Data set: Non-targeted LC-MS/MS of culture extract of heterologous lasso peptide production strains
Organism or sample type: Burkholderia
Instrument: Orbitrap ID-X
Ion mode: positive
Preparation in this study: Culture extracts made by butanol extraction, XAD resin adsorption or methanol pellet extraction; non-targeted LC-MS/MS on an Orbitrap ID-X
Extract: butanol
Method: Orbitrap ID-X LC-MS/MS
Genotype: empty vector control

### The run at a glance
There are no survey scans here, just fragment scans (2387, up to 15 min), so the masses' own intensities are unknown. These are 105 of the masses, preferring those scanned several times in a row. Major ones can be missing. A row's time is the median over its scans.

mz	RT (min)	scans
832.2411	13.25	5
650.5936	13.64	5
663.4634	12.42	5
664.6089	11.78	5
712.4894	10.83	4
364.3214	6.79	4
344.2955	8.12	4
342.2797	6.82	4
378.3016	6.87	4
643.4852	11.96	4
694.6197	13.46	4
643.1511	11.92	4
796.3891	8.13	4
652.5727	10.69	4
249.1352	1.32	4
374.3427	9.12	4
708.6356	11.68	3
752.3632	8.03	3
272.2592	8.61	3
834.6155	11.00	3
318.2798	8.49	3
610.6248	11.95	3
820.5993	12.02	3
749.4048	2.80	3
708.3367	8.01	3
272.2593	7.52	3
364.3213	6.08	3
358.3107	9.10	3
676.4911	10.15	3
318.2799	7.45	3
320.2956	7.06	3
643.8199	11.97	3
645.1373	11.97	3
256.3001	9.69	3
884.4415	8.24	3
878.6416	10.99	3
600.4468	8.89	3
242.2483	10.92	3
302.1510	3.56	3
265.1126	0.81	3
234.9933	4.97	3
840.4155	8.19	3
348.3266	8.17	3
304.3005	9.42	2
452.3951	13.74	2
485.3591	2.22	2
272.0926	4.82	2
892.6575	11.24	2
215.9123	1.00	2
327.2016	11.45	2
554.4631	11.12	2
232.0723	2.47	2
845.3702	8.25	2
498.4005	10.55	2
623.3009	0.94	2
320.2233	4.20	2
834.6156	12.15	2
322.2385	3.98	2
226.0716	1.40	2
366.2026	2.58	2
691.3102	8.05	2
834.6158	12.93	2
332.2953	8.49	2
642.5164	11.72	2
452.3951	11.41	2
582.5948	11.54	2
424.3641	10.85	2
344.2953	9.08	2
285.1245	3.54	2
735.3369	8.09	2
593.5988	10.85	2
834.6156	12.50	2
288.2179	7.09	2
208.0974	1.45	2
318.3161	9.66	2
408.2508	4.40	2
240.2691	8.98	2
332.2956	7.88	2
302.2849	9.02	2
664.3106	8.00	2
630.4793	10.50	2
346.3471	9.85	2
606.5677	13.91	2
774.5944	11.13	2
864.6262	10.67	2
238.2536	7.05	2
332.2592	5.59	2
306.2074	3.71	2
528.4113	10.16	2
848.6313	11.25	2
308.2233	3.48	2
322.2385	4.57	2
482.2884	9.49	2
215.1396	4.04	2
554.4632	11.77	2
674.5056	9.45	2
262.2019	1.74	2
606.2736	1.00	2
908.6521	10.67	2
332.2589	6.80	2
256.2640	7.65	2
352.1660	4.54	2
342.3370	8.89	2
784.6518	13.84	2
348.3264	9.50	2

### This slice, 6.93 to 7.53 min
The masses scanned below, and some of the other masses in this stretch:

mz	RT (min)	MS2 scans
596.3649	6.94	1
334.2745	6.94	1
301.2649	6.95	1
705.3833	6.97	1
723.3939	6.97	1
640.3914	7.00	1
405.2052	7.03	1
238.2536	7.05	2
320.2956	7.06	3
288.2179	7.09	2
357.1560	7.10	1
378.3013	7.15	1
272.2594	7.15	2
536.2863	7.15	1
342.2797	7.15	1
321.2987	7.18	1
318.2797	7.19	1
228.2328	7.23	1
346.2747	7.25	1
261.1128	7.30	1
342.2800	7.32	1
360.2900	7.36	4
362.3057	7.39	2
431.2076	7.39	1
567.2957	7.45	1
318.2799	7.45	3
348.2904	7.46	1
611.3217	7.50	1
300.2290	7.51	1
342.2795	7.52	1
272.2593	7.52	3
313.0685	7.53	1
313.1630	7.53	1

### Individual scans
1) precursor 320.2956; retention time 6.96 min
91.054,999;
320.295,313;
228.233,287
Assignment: Ion formula C21H38NO+; adduct and structure open. Confidence 1.00.
Peak assignments: 91.054 = C7H7+; 228.233 = C14H30NO+ (loss of C7H8); 320.295 = C21H38NO+ (precursor)
Candidates for C21H38NO [M]+, with the chance of each: benzyl-(2-hydroxydodecyl)-dimethylazanium, CCCCCCCCCCC(O)C[N+](C)(C)Cc1ccccc1 (0.18); benzyl-(12-hydroxydodecyl)-dimethylazanium, C[N+](C)(CCCCCCCCCCCCO)Cc1ccccc1 (0.12); benzyl-(11-hydroxydodecyl)-dimethylazanium, CC(O)CCCCCCCCCC[N+](C)(C)Cc1ccccc1 (0.05); other (0.65)

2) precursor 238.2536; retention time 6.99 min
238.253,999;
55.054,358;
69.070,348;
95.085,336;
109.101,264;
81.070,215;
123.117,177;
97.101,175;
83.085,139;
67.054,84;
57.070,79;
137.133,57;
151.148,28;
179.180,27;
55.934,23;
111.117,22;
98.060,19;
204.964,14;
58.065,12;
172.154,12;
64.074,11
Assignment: Ion formula C16H32N+; adduct and structure open. Confidence 1.00.
Peak assignments: 55.054 = C4H7+ (loss of C12H25N); 57.070 = C4H9+ (loss of C12H23N); 67.054 = C5H7+ (loss of C11H25N); 69.070 = C5H9+ (loss of C11H23N); 81.070 = C6H9+ (loss of C10H23N); 83.085 = C6H11+ (loss of C10H21N); 95.085 = C7H11+ (loss of C9H21N); 97.101 = C7H13+ (loss of C9H19N); 109.101 = C8H13+ (loss of C8H19N); 111.117 = C8H15+ (loss of C8H17N); 123.117 = C9H15+ (loss of C7H17N); 137.133 = C10H17+ (loss of C6H15N); 151.148 = C11H19+ (loss of C5H13N); 179.180 = C13H23+ (loss of C3H9N); 238.253 = C16H32N+ (precursor)

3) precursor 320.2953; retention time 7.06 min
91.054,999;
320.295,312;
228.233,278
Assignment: Ion formula C21H38NO+; adduct and structure open. Confidence 1.00.
Peak assignments: 91.054 = C7H7+; 228.233 = C14H30NO+ (loss of C7H8); 320.295 = C21H38NO+ (precursor)
Candidates for C21H38NO [M]+, with the chance of each: benzyl-(2-hydroxydodecyl)-dimethylazanium, CCCCCCCCCCC(O)C[N+](C)(C)Cc1ccccc1 (0.18); benzyl-(12-hydroxydodecyl)-dimethylazanium, C[N+](C)(CCCCCCCCCCCCO)Cc1ccccc1 (0.12); benzyl-(11-hydroxydodecyl)-dimethylazanium, CC(O)CCCCCCCCCC[N+](C)(C)Cc1ccccc1 (0.05); other (0.65)

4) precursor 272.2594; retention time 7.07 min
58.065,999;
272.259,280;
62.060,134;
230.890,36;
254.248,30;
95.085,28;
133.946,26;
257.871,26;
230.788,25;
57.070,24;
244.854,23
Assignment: Ion formula C16H34NO2+; adduct and structure open. Confidence 1.00.
Peak assignments: 58.065 = C3H8N+; 62.060 = C2H8NO+; 272.259 = C16H34NO2+ (precursor)

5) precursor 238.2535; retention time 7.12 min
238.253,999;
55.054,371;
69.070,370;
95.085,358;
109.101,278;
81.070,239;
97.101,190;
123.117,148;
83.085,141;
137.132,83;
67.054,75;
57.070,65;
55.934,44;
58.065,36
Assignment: Ion formula C16H32N+; adduct and structure open. Confidence 1.00.
Peak assignments: 55.054 = C4H7+ (loss of C12H25N); 57.070 = C4H9+ (loss of C12H23N); 58.065 = C3H8N+ (loss of C13H24); 67.054 = C5H7+ (loss of C11H25N); 69.070 = C5H9+ (loss of C11H23N); 81.070 = C6H9+ (loss of C10H23N); 83.085 = C6H11+ (loss of C10H21N); 95.085 = C7H11+ (loss of C9H21N); 97.101 = C7H13+ (loss of C9H19N); 109.101 = C8H13+ (loss of C8H19N); 123.117 = C9H15+ (loss of C7H17N); 137.132 = C10H17+ (loss of C6H15N); 238.253 = C16H32N+ (precursor)

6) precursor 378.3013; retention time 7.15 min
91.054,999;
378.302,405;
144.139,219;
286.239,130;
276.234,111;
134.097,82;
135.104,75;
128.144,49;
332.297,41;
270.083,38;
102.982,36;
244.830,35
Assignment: Ion formula C23H40NO3+; adduct and structure open. Confidence 0.98.
Peak assignments: 91.054 = C7H7+; 128.144 = C8H18N+; 134.097 = C9H12N+; 144.139 = C8H18NO+; 378.302 = C23H40NO3+ (precursor)

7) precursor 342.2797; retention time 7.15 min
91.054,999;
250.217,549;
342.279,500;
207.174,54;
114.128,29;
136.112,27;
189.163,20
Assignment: Ion formula C23H36NO+; adduct and structure open. Confidence 0.99.
Peak assignments: 91.054 = C7H7+; 207.174 = C14H23O+ (loss of C9H13N); 250.217 = C16H28NO+ (loss of C7H8); 342.279 = C23H36NO+ (precursor)

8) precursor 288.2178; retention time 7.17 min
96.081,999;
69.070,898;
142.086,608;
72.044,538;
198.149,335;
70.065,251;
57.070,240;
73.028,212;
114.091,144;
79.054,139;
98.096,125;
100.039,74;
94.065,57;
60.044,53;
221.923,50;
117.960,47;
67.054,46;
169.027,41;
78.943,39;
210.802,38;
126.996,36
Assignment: Ion formula C15H30NO4+; adduct and structure open. Confidence 0.95.
Peak assignments: 57.070 = C4H9+; 60.044 = C2H6NO+; 67.054 = C5H7+; 69.070 = C5H9+; 70.065 = C4H8N+; 72.044 = C3H6NO+; 73.028 = C3H5O2+; 79.054 = C6H7+; 94.065 = C6H8N+; 96.081 = C6H10N+ (loss of C9H20O4); 98.096 = C6H12N+ (loss of C9H18O4); 100.039 = C4H6NO2+ (loss of C11H24O2); 114.091 = C6H12NO+ (loss of C9H18O3); 142.086 = C7H12NO2+ (loss of C8H18O2); 198.149 = C11H20NO2+ (loss of C4H10O2)

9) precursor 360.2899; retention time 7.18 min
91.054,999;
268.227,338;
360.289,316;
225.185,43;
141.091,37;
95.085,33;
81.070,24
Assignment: Ion formula C23H38NO2+; adduct and structure open. Confidence 1.00.
Peak assignments: 91.054 = C7H7+; 225.185 = C14H25O2+ (loss of C9H13N); 268.227 = C16H30NO2+ (loss of C7H8); 360.289 = C23H38NO2+ (precursor)

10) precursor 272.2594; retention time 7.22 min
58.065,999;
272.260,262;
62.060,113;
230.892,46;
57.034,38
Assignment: Ion formula C16H34NO2+; adduct and structure open. Confidence 0.97.
Peak assignments: 58.065 = C3H8N+; 62.060 = C2H8NO+; 272.260 = C16H34NO2+ (precursor)

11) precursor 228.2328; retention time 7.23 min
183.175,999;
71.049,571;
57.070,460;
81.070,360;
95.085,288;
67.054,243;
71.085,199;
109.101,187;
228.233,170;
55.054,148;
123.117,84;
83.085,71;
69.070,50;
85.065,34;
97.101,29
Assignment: Ion formula C14H30NO+; adduct and structure open. Confidence 1.00.
Peak assignments: 55.054 = C4H7+ (loss of C10H23NO); 57.070 = C4H9+ (loss of C10H21NO); 67.054 = C5H7+; 69.070 = C5H9+ (loss of C9H21NO); 71.049 = C4H7O+ (loss of C10H23N); 71.085 = C5H11+ (loss of C9H19NO); 81.070 = C6H9+; 83.085 = C6H11+ (loss of C8H19NO); 95.085 = C7H11+; 109.101 = C8H13+; 123.117 = C9H15+; 183.175 = C12H23O+ (loss of C2H7N); 228.233 = C14H30NO+ (precursor)

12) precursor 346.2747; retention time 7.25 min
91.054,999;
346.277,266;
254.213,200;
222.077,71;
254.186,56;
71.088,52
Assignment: Ion formula C22H36NO2+; adduct and structure open. Confidence 0.99.
Peak assignments: 91.054 = C7H7+; 346.277 = C22H36NO2+ (precursor)

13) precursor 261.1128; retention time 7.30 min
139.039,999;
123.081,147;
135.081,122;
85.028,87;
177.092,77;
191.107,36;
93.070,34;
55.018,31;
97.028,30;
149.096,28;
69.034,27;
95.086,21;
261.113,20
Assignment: C15H17O4+; most likely C15H16O4 as [M+H]+. No structure assigned. Confidence 0.95.
Peak assignments: 85.028 = C4H5O2+ (loss of C11H12O2); 123.081 = C8H11O+ (loss of C7H6O3); 135.081 = C9H11O+ (loss of C6H6O3); 139.039 = C7H7O3+ (loss of C8H10O); 177.092 = C11H13O2+ (loss of C4H4O2); 261.113 = C15H17O4+ (precursor)
Candidates for C15H16O4 [M+H]+, with the chance of each: Cc1cc2c(c(=O)o1)CC1=C(CC(C)(C)CC1=O)O2 (0.17); CC1=C(C)C2Cc3c(cc(C)oc3=O)OC2(C)C1=O (in silico) (0.07); other (0.76)

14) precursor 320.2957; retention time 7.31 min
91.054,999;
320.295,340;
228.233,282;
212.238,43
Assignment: Ion formula C21H38NO+; adduct and structure open. Confidence 1.00. Likely class: Benzene and substituted derivatives.
Peak assignments: 91.054 = C7H7+; 212.238 = C14H30N+ (loss of C7H8O); 228.233 = C14H30NO+ (loss of C7H8); 320.295 = C21H38NO+ (precursor)
Candidates for C21H38NO [M]+, with the chance of each: benzyl-(2-hydroxydodecyl)-dimethylazanium, CCCCCCCCCCC(O)C[N+](C)(C)Cc1ccccc1 (0.18); benzyl-(12-hydroxydodecyl)-dimethylazanium, C[N+](C)(CCCCCCCCCCCCO)Cc1ccccc1 (0.12); benzyl-(11-hydroxydodecyl)-dimethylazanium, CC(O)CCCCCCCCCC[N+](C)(C)Cc1ccccc1 (0.05); other (0.65)

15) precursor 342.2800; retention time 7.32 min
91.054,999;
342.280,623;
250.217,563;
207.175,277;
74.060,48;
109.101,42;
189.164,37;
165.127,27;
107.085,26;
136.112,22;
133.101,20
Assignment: Ion formula C23H36NO+; adduct and structure open. Confidence 1.00.
Peak assignments: 74.060 = C3H8NO+; 91.054 = C7H7+; 109.101 = C8H13+; 207.175 = C14H23O+ (loss of C9H13N); 250.217 = C16H28NO+ (loss of C7H8); 342.280 = C23H36NO+ (precursor)

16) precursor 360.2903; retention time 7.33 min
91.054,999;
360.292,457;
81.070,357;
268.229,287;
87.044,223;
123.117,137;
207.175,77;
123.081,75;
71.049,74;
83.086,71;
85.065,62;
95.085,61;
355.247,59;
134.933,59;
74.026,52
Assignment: Best ion formula, uncertain: C23H38NO2+. Confidence 0.64.
Peak assignments: 71.049 = C4H7O+; 81.070 = C6H9+; 83.086 = C6H11+; 85.065 = C5H9O+; 87.044 = C4H7O2+; 91.054 = C7H7+; 95.085 = C7H11+; 123.081 = C8H11O+; 123.117 = C9H15+; 207.175 = C14H23O+ (loss of C9H15NO); 360.292 = C23H38NO2+ (precursor)

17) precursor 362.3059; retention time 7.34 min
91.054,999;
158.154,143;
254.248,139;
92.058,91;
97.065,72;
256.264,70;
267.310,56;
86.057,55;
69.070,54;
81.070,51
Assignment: Ion formula C23H40NO2+; adduct and structure open. Confidence 0.99.
Peak assignments: 69.070 = C5H9+; 81.070 = C6H9+; 91.054 = C7H7+; 97.065 = C6H9O+; 158.154 = C9H20NO+; 254.248 = C16H32NO+ (loss of C7H8O); 256.264 = C16H34NO+ (loss of C7H6O)

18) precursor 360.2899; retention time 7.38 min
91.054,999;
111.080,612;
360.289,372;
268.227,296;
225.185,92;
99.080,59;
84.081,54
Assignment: Ion formula C23H38NO2+; adduct and structure open. Confidence 0.95.
Peak assignments: 84.081 = C5H10N+; 91.054 = C7H7+; 99.080 = C6H11O+; 111.080 = C7H11O+; 225.185 = C14H25O2+ (loss of C9H13N); 268.227 = C16H30NO2+ (loss of C7H8); 360.289 = C23H38NO2+ (precursor)

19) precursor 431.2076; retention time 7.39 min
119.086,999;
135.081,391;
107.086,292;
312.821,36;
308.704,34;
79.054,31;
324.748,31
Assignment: Ion formula C24H31O7+; adduct and structure open. Confidence 0.98.
Peak assignments: 107.086 = C8H11+; 119.086 = C9H11+; 135.081 = C9H11O+

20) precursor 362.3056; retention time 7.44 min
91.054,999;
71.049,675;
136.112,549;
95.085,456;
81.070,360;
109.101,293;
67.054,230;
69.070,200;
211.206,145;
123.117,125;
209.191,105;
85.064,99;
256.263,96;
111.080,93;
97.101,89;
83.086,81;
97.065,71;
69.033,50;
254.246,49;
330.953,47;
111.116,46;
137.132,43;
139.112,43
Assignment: Ion formula C23H40NO2+; adduct and structure open. Confidence 0.90.
Peak assignments: 67.054 = C5H7+; 69.033 = C4H5O+; 69.070 = C5H9+; 71.049 = C4H7O+; 81.070 = C6H9+; 83.086 = C6H11+; 85.064 = C5H9O+; 91.054 = C7H7+; 95.085 = C7H11+; 97.065 = C6H9O+; 97.101 = C7H13+; 109.101 = C8H13+; 111.080 = C7H11O+; 111.116 = C8H15+; 123.117 = C9H15+; 136.112 = C9H14N+; 137.132 = C10H17+; 139.112 = C9H15O+; 209.191 = C14H25O+ (loss of C9H15NO); 211.206 = C14H27O+ (loss of C9H13NO); 256.263 = C16H34NO+ (loss of C7H6O)

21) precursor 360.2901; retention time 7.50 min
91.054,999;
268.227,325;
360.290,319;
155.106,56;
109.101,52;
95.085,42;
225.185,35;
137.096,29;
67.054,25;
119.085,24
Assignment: Ion formula C23H38NO2+; adduct and structure open. Confidence 1.00. Likely class: Benzene and substituted derivatives.
Peak assignments: 91.054 = C7H7+; 95.085 = C7H11+; 109.101 = C8H13+; 155.106 = C9H15O2+; 268.227 = C16H30NO2+ (loss of C7H8); 360.290 = C23H38NO2+ (precursor)

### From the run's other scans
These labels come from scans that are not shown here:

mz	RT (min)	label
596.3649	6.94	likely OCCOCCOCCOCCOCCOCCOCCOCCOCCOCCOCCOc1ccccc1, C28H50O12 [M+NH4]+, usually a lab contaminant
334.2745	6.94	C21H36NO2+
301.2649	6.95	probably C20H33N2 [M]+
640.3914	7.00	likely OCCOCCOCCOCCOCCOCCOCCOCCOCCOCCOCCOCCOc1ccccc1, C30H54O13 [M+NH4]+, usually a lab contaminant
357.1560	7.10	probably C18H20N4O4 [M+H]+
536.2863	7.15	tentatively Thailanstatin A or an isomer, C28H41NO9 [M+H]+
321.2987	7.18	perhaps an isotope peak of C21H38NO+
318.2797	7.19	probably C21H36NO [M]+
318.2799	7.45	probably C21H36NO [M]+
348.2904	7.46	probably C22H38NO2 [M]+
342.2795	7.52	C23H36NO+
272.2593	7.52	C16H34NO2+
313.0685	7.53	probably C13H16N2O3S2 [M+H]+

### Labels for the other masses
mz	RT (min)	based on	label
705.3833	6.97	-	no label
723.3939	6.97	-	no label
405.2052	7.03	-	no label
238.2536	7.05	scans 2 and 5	C16H32N+
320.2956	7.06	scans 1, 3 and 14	C21H38NO+
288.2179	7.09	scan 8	C15H30NO4+
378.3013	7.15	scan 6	C23H40NO3+
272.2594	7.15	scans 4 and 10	C16H34NO2+
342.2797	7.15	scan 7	C23H36NO+
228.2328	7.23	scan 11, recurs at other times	C14H30NO+ (perhaps background, or a peak's tail)
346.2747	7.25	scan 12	C22H36NO2+
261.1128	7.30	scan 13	probably C15H16O4 [M+H]+
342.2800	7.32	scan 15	C23H36NO+
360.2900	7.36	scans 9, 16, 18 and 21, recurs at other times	C23H38NO2+ (perhaps background, or a peak's tail)
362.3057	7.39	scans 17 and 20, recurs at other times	C23H40NO2+ (perhaps background, or a peak's tail)
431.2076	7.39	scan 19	C24H31O7+
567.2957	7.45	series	likely an ethoxylated polymer, one of a series 44.026 Da apart in neutral mass
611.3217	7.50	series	likely an ethoxylated polymer, one of a series 44.026 Da apart in neutral mass
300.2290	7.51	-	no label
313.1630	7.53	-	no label